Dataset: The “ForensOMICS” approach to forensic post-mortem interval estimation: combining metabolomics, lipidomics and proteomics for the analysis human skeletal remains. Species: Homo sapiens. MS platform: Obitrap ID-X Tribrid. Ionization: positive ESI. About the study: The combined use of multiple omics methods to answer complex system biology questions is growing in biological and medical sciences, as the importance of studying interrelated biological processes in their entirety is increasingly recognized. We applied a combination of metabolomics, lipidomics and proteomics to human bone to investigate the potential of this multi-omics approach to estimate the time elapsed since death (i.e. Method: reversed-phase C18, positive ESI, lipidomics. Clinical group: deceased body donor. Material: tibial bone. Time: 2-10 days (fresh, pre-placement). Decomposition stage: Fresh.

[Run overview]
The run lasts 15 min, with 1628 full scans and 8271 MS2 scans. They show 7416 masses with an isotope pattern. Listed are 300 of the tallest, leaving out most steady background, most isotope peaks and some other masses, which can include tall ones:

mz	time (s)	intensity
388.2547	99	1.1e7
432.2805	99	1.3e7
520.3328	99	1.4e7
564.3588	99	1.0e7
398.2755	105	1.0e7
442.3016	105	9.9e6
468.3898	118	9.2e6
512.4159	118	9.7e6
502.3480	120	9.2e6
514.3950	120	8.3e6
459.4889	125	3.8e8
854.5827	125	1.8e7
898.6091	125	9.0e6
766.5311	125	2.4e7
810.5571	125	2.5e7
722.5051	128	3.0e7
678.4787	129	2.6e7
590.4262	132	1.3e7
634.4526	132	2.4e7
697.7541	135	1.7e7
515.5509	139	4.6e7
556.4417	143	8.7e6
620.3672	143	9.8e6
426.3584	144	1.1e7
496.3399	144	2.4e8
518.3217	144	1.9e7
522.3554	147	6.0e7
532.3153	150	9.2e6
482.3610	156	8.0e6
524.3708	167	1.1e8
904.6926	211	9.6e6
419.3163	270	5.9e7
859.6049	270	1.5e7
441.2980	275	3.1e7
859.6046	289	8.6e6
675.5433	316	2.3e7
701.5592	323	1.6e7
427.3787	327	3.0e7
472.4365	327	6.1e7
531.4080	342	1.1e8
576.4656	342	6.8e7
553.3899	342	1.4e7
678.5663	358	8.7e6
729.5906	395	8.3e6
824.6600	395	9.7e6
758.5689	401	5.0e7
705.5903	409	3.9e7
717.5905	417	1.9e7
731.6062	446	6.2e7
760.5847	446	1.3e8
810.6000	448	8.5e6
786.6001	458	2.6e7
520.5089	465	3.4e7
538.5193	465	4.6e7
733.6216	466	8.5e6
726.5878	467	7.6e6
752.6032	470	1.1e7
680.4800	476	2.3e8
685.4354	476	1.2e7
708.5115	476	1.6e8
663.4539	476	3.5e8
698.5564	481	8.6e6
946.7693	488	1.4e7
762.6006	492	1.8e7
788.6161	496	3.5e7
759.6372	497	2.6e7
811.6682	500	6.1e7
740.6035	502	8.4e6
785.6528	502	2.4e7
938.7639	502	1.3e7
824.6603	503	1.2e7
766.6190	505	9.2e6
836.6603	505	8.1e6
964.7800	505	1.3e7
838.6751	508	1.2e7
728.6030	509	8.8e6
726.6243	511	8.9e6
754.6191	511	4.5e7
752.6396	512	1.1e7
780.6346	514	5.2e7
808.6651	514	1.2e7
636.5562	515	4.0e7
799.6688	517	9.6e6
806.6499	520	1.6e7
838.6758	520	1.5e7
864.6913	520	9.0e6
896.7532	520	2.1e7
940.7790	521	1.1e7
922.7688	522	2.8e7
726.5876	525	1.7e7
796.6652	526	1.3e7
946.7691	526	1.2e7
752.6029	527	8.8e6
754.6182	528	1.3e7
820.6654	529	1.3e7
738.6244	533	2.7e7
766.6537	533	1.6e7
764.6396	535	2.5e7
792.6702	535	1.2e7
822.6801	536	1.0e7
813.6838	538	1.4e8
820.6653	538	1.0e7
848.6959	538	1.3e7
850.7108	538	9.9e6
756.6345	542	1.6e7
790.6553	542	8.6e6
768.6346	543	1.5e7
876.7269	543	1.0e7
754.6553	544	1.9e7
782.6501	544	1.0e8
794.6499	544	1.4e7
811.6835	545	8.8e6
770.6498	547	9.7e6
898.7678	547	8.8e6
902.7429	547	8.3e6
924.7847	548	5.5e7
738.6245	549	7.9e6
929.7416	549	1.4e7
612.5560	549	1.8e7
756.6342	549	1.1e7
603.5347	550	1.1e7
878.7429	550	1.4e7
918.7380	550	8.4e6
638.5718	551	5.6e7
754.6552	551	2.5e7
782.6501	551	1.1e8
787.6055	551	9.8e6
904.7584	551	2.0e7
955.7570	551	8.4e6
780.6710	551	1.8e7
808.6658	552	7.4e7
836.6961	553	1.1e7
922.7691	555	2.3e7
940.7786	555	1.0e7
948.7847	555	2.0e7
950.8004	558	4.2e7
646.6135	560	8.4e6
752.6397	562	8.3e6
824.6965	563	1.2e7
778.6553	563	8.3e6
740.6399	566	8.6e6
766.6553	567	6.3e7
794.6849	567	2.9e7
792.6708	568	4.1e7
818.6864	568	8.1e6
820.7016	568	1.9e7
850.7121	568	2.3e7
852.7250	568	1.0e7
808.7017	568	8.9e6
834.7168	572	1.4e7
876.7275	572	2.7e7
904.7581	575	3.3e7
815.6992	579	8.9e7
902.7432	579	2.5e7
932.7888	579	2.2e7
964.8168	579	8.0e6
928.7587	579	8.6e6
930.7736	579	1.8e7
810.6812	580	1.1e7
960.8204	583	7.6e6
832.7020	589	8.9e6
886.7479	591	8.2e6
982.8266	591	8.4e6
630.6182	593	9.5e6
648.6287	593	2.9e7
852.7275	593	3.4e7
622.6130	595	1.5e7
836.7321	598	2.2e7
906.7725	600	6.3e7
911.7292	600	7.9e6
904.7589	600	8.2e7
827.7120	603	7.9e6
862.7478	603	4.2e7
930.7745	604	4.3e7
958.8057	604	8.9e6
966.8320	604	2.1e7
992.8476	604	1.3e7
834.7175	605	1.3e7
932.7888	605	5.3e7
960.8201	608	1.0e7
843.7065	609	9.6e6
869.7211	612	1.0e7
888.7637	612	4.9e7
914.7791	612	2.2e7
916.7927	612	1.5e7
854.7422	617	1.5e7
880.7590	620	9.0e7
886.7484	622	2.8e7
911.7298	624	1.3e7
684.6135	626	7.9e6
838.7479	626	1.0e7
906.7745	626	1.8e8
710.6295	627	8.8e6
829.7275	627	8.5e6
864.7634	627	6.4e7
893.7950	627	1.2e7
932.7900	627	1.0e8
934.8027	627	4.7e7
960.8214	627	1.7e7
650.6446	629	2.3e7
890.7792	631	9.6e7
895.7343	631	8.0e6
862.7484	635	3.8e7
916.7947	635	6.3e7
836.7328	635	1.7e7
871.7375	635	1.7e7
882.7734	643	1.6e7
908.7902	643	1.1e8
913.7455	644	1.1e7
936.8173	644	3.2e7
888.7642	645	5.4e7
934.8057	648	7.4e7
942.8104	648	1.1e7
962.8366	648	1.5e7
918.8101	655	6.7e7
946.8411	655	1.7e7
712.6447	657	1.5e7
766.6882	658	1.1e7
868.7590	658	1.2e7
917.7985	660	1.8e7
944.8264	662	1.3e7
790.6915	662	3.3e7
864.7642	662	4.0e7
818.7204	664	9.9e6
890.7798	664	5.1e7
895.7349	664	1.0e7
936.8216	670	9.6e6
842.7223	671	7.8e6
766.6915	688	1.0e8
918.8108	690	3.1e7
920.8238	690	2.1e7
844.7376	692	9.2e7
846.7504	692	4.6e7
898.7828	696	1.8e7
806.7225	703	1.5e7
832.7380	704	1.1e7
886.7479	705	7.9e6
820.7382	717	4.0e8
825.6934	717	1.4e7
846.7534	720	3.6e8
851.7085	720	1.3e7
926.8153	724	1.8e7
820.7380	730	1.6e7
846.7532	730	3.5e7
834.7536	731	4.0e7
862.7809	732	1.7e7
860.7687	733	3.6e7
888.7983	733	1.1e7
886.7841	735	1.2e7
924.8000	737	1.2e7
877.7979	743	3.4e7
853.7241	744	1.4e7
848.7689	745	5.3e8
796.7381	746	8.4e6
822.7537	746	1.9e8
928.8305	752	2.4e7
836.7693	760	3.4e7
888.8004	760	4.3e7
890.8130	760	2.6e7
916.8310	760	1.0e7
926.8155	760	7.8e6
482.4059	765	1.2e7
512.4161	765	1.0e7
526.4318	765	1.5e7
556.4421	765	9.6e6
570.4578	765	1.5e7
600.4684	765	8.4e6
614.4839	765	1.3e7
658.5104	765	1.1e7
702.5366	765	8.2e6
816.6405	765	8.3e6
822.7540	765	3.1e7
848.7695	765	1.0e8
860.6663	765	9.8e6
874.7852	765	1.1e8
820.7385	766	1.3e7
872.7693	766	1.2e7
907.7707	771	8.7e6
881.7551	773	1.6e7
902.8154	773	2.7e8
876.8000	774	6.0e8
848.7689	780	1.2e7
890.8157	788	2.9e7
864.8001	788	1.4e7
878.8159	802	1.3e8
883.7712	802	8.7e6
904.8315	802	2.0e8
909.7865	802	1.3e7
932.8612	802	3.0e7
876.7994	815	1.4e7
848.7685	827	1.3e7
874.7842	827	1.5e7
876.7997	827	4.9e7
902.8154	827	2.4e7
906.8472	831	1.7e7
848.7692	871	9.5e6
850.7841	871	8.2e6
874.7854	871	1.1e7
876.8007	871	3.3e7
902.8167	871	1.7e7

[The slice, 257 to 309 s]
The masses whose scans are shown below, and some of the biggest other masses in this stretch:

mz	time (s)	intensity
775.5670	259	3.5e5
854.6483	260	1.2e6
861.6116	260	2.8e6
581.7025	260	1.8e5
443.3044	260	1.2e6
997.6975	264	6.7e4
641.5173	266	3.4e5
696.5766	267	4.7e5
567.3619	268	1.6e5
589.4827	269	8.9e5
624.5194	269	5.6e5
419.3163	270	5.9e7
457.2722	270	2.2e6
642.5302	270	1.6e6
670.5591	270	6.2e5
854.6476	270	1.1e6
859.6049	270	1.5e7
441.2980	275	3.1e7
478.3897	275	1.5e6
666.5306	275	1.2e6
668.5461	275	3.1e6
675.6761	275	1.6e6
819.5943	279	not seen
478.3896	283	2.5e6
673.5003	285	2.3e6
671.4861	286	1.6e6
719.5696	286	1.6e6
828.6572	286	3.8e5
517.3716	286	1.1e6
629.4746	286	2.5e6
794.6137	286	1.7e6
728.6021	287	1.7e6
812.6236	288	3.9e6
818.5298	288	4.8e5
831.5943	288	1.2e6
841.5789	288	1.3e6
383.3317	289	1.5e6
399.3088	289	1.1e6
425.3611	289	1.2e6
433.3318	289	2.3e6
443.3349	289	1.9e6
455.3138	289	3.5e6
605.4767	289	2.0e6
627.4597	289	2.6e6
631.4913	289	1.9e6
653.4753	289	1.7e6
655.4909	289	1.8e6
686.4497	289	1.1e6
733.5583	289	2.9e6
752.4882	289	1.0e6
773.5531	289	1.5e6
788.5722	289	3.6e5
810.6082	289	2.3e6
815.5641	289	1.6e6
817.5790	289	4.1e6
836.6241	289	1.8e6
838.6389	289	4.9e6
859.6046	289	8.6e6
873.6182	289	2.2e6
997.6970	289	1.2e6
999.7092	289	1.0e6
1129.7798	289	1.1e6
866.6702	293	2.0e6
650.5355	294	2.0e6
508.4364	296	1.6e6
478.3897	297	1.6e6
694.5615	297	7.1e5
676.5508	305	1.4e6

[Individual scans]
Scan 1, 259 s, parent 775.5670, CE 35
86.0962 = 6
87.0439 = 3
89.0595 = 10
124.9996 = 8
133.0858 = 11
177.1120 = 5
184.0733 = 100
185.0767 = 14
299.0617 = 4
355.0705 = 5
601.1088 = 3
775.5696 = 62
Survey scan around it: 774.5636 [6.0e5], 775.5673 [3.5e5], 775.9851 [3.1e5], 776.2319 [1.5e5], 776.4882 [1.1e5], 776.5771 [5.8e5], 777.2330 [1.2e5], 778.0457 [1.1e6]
C42H81NO9P+; most likely C42H80NO9P as [M+H]+. No structure assigned. The selected precursor is its M+1 isotope peak.

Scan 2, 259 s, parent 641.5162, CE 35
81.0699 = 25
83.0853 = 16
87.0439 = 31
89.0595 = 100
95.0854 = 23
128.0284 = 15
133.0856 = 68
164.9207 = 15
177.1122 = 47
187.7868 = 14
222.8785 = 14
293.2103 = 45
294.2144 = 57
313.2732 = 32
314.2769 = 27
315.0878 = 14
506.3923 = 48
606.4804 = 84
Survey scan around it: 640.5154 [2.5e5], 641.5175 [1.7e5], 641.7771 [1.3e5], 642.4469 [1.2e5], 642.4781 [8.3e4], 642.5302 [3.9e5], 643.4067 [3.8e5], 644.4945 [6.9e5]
C37H70NO7+; most likely C37H66O7 as [M+NH4]+. No structure assigned. The selected precursor is its M+1 isotope peak.

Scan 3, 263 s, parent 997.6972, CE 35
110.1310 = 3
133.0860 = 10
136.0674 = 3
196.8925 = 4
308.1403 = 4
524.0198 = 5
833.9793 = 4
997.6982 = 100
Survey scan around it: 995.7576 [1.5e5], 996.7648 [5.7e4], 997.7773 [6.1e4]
Ion formula probably C57H98NaO12+. Another ion of the same compound would help confirm this.

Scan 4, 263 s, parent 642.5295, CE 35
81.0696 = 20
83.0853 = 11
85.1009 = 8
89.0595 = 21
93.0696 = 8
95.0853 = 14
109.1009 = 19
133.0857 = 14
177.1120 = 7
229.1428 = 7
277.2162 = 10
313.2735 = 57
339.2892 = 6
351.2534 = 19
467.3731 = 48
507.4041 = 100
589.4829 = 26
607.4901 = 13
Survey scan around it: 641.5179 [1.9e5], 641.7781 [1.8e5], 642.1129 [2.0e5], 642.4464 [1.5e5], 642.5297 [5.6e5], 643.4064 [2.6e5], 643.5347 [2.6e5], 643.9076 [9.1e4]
Ion formula probably C37H72NO7+.
Peak assignments: 607.4901 C37H67O6+ loss of H2O + NH3; 589.4829 C37H65O5+ loss of 2 H2O + NH3; 467.3731 C28H51O5+; 351.2534 C21H35O4+; 339.2892 C21H39O3+; 313.2735 C19H37O3+; 277.2162 C18H29O2+; 229.1428 C12H21O4+; 109.1009 C8H13+; 95.0853 C7H11+; 93.0696 C7H9+; 85.1009 C6H13+; 83.0853 C6H11+; 81.0696 C6H9+

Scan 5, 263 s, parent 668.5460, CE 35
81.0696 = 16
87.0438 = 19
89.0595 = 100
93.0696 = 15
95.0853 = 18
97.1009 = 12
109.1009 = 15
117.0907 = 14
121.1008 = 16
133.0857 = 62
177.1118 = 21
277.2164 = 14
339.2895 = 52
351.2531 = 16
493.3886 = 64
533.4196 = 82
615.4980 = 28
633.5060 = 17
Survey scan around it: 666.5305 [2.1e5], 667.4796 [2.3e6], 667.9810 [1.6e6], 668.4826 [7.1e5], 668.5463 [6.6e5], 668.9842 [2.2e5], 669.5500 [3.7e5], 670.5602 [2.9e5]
C39H74NO7+; most likely C39H70O7 as [M+NH4]+. No structure assigned. The spectrum may be mixed.
Peak assignments: 633.5060 C39H69O6+ loss of H2O + NH3; 615.4980 C39H67O5+ loss of 2 H2O + NH3; 493.3886 C30H53O5+; 351.2531 C21H35O4+; 339.2895 C21H39O3+; 277.2164 C18H29O2+; 121.1008 C9H13+; 117.0907 C6H13O2+; 109.1009 C8H13+; 97.1009 C7H13+; 95.0853 C7H11+; 93.0696 C7H9+; 87.0438 C4H7O2+; 81.0696 C6H9+

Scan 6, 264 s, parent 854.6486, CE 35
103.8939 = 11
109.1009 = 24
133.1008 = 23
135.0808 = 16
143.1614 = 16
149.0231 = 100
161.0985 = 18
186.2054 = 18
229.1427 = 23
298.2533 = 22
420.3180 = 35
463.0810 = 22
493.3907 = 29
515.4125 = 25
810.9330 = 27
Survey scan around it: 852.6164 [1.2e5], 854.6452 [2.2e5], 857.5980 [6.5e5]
C52H88NO8+; most likely C26H42O4 as [2M+NH4]+. No structure assigned. Another ion of the same compound would help confirm this.
Peak assignments: 515.4125 C36H53NO+•; 493.3907 C33H51NO2+•; 298.2533 C21H32N+; 229.1427 C12H21O4+; 149.0231 C8H5O3+; 135.0808 C9H11O+; 109.1009 C8H13+

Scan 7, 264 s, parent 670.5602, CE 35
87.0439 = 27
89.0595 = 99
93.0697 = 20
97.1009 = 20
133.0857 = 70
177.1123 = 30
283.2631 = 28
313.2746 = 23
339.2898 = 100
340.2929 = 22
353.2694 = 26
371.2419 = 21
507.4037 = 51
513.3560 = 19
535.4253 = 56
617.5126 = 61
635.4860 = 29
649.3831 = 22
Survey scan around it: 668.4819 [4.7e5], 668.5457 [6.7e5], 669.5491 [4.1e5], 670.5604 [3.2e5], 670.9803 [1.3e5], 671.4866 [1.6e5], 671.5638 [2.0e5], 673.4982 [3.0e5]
Ion formula probably C39H76NO7+.
Peak assignments: 617.5126 C39H69O5+ loss of 2 H2O + NH3; 371.2419 C20H35O6+; 353.2694 C21H37O4+; 339.2898 C21H39O3+; 313.2746 C22H35N+•; 283.2631 C18H35O2+; 97.1009 C7H13+; 93.0697 C7H9+; 87.0439 C4H7O2+

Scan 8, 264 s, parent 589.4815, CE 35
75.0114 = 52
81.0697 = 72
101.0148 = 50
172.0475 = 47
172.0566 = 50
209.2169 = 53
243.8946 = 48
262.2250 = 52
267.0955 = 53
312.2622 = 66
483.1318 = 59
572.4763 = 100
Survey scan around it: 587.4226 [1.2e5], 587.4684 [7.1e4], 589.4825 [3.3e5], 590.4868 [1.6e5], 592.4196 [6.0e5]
Ion formula C37H65O5+; adduct and structure open. This scan alone may not settle the call. Much of the strong signal is not assigned to this ion.

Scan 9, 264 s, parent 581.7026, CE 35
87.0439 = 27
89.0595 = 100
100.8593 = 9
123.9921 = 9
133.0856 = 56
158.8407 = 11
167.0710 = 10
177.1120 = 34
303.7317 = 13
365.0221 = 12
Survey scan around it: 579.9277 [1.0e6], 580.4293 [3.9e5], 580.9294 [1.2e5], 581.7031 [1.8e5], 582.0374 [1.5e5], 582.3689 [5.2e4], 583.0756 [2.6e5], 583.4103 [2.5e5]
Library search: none. Formula: undetermined. Low-mass fragments fit 89.0595 C4H9O2+, 87.0439 C4H7O2+.

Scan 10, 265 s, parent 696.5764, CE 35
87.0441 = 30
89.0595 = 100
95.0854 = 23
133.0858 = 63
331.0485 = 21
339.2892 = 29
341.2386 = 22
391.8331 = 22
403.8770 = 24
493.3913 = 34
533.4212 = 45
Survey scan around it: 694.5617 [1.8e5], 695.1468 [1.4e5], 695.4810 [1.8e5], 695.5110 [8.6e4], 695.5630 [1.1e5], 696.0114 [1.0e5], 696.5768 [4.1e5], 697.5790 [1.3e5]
Ion formula probably C41H78NO7+.
Peak assignments: 339.2892 C21H39O3+; 95.0854 C7H11+; 87.0441 C4H7O2+

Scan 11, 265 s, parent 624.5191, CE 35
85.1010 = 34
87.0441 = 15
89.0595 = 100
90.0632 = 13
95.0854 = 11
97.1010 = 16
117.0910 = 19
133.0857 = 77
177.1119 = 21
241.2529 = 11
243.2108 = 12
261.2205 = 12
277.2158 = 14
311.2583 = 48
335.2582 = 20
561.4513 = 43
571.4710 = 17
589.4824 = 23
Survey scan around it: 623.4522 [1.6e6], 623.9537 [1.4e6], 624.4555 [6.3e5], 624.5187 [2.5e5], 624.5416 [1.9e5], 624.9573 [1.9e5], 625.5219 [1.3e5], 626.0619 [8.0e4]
Ion formula probably C37H70NO6+. The spectrum may be mixed.
Peak assignments: 589.4824 C37H65O5+ loss of H2O + NH3; 571.4710 C37H63O4+ loss of 2 H2O + NH3; 561.4513 C35H61O5+; 335.2582 C21H35O3+; 311.2583 C19H35O3+; 277.2158 C18H29O2+; 261.2205 C18H29O+; 243.2108 C18H27+; 241.2529 C16H33O+; 117.0910 C6H13O2+; 97.1010 C7H13+; 95.0854 C7H11+; 87.0441 C4H7O2+; 85.1010 C6H13+

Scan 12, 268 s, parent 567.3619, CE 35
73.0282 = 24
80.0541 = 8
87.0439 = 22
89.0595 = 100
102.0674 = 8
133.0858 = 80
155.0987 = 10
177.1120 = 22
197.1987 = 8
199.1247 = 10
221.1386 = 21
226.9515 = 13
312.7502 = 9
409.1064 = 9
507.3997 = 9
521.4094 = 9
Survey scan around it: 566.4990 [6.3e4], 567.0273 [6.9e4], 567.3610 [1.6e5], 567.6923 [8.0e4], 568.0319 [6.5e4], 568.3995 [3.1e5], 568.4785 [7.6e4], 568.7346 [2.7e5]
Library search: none. Formula: undetermined. Low-mass fragments fit 89.0595 C4H9O2+, 87.0439 C4H7O2+, 73.0282 C3H5O2+.

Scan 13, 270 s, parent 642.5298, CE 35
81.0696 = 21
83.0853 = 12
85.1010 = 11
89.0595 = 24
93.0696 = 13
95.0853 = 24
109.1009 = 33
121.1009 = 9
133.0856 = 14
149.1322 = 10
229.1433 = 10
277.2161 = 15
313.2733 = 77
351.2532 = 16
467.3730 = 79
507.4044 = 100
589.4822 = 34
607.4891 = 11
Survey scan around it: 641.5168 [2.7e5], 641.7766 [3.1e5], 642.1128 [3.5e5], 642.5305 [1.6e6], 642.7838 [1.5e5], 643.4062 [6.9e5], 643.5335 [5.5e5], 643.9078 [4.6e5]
Ion formula probably C37H72NO7+.
Peak assignments: 589.4822 C37H65O5+ loss of 2 H2O + NH3; 467.3730 C28H51O5+; 351.2532 C21H35O4+; 313.2733 C19H37O3+; 277.2161 C18H29O2+; 229.1433 C12H21O4+; 149.1322 C11H17+; 121.1009 C9H13+; 109.1009 C8H13+; 95.0853 C7H11+; 93.0696 C7H9+; 85.1010 C6H13+; 83.0853 C6H11+; 81.0696 C6H9+

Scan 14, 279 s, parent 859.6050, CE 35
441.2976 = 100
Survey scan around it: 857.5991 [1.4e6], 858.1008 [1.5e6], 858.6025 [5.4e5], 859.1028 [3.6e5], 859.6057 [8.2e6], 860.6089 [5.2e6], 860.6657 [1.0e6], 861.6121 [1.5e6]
This mass peaks at the same time as that of scan 6, and the two masses fit one molecule, C26H42O4, as [2M+NH4]+ there and [2M+Na]+ here. The ion is then C52H84NaO8+.

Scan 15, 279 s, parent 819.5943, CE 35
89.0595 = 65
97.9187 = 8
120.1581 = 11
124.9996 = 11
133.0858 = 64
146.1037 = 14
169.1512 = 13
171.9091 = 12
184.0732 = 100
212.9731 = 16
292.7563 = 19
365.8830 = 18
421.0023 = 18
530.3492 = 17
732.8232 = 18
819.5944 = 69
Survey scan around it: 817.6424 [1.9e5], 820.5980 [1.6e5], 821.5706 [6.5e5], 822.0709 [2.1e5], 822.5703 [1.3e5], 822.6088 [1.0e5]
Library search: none. Formula: undetermined. Low-mass fragments fit 89.0595 C4H9O2+.

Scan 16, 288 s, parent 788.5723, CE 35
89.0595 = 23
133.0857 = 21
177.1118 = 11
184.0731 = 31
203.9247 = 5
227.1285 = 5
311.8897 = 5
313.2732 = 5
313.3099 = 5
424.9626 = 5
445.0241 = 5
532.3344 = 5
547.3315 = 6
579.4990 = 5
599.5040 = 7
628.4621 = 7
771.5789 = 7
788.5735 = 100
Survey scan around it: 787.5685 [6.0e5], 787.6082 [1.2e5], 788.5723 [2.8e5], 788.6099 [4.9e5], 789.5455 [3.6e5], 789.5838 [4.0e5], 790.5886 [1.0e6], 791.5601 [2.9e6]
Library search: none. Formula: undetermined. Low-mass fragments fit 89.0595 C4H9O2+. The spectrum may be mixed.

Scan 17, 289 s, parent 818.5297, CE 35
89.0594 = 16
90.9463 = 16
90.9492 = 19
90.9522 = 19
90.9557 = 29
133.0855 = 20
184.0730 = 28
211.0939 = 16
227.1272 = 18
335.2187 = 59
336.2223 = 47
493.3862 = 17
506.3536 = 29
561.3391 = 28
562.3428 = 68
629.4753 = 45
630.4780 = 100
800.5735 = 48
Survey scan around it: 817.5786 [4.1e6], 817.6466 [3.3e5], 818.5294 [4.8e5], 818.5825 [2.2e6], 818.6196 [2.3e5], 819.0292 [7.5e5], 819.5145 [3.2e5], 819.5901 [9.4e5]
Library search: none. Formula: undetermined. Low-mass fragments fit 89.0594 C4H9O2+. The spectrum may be mixed.

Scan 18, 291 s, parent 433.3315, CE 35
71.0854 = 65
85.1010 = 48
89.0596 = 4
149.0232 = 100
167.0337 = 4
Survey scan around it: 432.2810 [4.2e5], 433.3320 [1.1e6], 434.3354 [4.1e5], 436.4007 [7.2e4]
C27H45O4+; most likely C27H44O4 as [M+H]+. No structure assigned.
Ranked candidates for C27H44O4 [M+H]+: CC(C)CCCCCCCOC(=O)c1ccccc1C(=O)OCCCCCCC(C)C, p=0.14; 2-O-decyl 1-O-nonyl benzene-1,2-dicarboxylate, CCCCCCCCCCOC(=O)c1ccccc1C(=O)OCCCCCCCCC, p=0.09; none of these, p=0.77
Peak assignments: 167.0337 C8H7O4+; 149.0232 C8H5O3+; 85.1010 C6H13+; 71.0854 C5H11+

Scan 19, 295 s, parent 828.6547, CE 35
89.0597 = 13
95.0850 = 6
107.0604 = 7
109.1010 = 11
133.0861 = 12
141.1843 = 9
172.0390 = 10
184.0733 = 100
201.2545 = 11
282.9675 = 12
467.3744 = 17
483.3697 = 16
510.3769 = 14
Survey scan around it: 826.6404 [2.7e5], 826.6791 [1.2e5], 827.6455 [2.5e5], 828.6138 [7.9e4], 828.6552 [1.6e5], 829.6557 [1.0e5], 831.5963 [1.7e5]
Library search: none. Formula: undetermined. Low-mass fragments fit 109.1010 C8H13+, 107.0604 C6H7N2+, 95.0850 C7H11+, 89.0597 C4H9O2+.

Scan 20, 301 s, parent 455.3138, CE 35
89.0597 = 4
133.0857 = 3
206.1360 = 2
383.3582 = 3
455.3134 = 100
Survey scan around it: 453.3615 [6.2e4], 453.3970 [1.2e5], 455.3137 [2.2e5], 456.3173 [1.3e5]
Elutes with scan 18, and the two masses fit one molecule, C27H44O4, as [M+H]+ there and [M+Na]+ here. The ion is then C27H44NaO4+.

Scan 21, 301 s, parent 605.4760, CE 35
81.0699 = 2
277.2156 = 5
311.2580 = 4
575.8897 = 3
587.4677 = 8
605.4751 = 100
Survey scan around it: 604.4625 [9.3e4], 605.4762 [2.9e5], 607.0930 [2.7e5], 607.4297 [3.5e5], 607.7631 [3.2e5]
Ion formula probably C37H65O6+. This scan alone may not settle the call.
Peak assignments: 605.4751 C37H65O6+ (precursor); 587.4677 C37H63O5+ loss of H2O; 311.2580 C19H35O3+; 277.2156 C18H29O2+; 81.0699 C6H9+

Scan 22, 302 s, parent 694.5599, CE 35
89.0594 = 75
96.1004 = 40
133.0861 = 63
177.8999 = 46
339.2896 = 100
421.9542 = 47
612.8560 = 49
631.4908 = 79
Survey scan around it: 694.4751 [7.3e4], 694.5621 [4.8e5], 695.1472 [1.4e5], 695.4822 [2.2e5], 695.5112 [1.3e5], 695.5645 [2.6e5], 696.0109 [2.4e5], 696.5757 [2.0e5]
Ion formula probably C41H76NO7+. Another ion of the same compound would help confirm this.
Peak assignments: 631.4908 C39H67O6+; 339.2896 C21H39O3+

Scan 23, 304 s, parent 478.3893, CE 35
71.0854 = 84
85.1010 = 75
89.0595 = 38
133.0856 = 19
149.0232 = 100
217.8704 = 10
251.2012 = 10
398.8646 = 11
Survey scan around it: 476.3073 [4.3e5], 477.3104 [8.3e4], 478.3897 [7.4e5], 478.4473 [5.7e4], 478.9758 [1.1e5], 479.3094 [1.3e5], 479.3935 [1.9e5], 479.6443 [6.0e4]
Ion formula probably C29H52NO4+. This scan alone may not settle the call.
Peak assignments: 149.0232 C8H5O3+; 85.1010 C6H13+; 71.0854 C5H11+

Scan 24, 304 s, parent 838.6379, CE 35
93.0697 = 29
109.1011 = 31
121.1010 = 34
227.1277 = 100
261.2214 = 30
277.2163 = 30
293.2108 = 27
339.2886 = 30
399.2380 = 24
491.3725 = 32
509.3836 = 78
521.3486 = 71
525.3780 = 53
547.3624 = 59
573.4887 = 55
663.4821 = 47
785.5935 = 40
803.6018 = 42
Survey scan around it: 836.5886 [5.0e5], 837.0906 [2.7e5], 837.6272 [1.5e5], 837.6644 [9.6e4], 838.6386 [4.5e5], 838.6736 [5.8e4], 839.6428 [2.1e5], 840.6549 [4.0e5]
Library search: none. Formula: undetermined. Losses from the precursor: H2O + NH3 to 803.6018. Low-mass fragments fit 121.1010 C9H13+, 109.1011 C8H13+, 93.0697 C7H9+.

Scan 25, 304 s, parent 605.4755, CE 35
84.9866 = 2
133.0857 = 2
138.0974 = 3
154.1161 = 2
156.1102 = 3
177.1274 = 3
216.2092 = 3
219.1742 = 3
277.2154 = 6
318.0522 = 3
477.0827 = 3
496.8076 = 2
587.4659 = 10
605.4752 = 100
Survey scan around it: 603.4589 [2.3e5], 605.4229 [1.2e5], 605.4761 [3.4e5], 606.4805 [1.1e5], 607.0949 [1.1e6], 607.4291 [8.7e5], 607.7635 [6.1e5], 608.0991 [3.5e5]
Ion formula probably C37H65O6+. This scan alone may not settle the call.
Peak assignments: 605.4752 C37H65O6+ (precursor); 587.4659 C37H63O5+ loss of H2O; 277.2154 C18H29O2+; 219.1742 C15H23O+; 177.1274 C12H17O+

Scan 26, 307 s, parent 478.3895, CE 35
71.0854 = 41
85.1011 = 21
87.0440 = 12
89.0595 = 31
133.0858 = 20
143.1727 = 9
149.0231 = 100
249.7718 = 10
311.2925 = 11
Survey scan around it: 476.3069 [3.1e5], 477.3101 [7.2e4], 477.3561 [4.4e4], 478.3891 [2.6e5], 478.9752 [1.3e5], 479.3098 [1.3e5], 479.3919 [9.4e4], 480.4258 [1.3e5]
Ion formula probably C29H52NO4+. This scan alone may not settle the call.
Peak assignments: 311.2925 C20H39O2+; 149.0231 C8H5O3+; 87.0440 C4H7O2+; 85.1011 C6H13+; 71.0854 C5H11+

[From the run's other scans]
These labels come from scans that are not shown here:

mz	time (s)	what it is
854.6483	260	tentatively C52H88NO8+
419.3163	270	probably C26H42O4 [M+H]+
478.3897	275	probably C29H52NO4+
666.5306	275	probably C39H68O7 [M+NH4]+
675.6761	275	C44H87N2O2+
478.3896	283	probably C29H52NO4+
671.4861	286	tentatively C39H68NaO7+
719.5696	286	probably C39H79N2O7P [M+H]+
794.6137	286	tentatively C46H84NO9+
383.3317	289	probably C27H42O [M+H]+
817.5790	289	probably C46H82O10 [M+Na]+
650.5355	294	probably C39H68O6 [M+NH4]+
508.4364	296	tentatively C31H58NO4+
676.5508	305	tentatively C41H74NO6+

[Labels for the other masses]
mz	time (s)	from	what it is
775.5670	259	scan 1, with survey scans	probably an isotope peak of 774.5632
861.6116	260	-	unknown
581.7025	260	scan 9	unknown
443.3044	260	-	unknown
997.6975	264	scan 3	tentatively C57H98NaO12+
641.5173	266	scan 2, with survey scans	probably an isotope peak of 640.5144
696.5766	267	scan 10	tentatively C41H78NO7+
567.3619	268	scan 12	unknown
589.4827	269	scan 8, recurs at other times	probably C37H65O5+ (the spectrum may be mixed) (perhaps background, or a peak's tail)
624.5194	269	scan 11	tentatively C37H70NO6+ (the spectrum may be mixed)
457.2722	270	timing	probably [M+K]+ of the molecule that gives 419.3163 (C26H42O4)
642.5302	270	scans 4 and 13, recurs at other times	tentatively C37H72NO7+ (perhaps background, or a peak's tail)
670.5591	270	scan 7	tentatively C39H76NO7+
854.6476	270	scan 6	probably C26H42O4 [2M+NH4]+
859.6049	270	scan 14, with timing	probably [2M+Na]+ of the molecule that gives 419.3163 (C26H42O4)
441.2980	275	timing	probably [M+Na]+ of the molecule that gives 419.3163 (C26H42O4)
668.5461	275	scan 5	probably C39H70O7 [M+NH4]+ (the spectrum may be mixed)
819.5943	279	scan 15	unknown
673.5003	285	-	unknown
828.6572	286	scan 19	unknown
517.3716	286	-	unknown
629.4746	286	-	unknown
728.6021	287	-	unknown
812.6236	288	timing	probably [M+NH4]+ of the molecule that gives 817.5790 (C46H82O10)
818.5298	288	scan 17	unknown
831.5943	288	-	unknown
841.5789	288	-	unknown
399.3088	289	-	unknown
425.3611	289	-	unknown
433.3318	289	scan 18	probably C27H44O4 [M+H]+
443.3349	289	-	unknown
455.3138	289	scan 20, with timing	probably [M+Na]+ of the molecule that gives 433.3318 (C27H44O4)
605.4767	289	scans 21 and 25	tentatively C37H65O6+
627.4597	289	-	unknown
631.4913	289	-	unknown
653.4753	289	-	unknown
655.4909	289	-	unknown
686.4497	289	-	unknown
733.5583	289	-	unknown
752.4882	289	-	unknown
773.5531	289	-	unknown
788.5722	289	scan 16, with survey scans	probably an isotope peak of 787.5689
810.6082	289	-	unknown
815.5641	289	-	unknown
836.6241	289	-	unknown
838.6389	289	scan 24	unknown
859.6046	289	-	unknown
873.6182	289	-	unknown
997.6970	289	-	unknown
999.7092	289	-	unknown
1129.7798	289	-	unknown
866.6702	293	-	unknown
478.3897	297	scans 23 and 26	tentatively C29H52NO4+
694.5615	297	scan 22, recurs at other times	tentatively C41H76NO7+ (perhaps background, or a peak's tail)

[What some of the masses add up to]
- At 270 s, 4 masses probably come from one molecule, C26H42O4: 419.3163 [M+H]+, 441.2980 [M+Na]+, 457.2722 [M+K]+ and 859.6049 [2M+Na]+.
- At 289 s, 2 masses probably come from one molecule, C27H44O4: 433.3318 [M+H]+ and 455.3138 [M+Na]+.
- At 289 s, 2 masses probably come from one molecule, C46H82O10: 817.5790 [M+Na]+ and 812.6236 [M+NH4]+.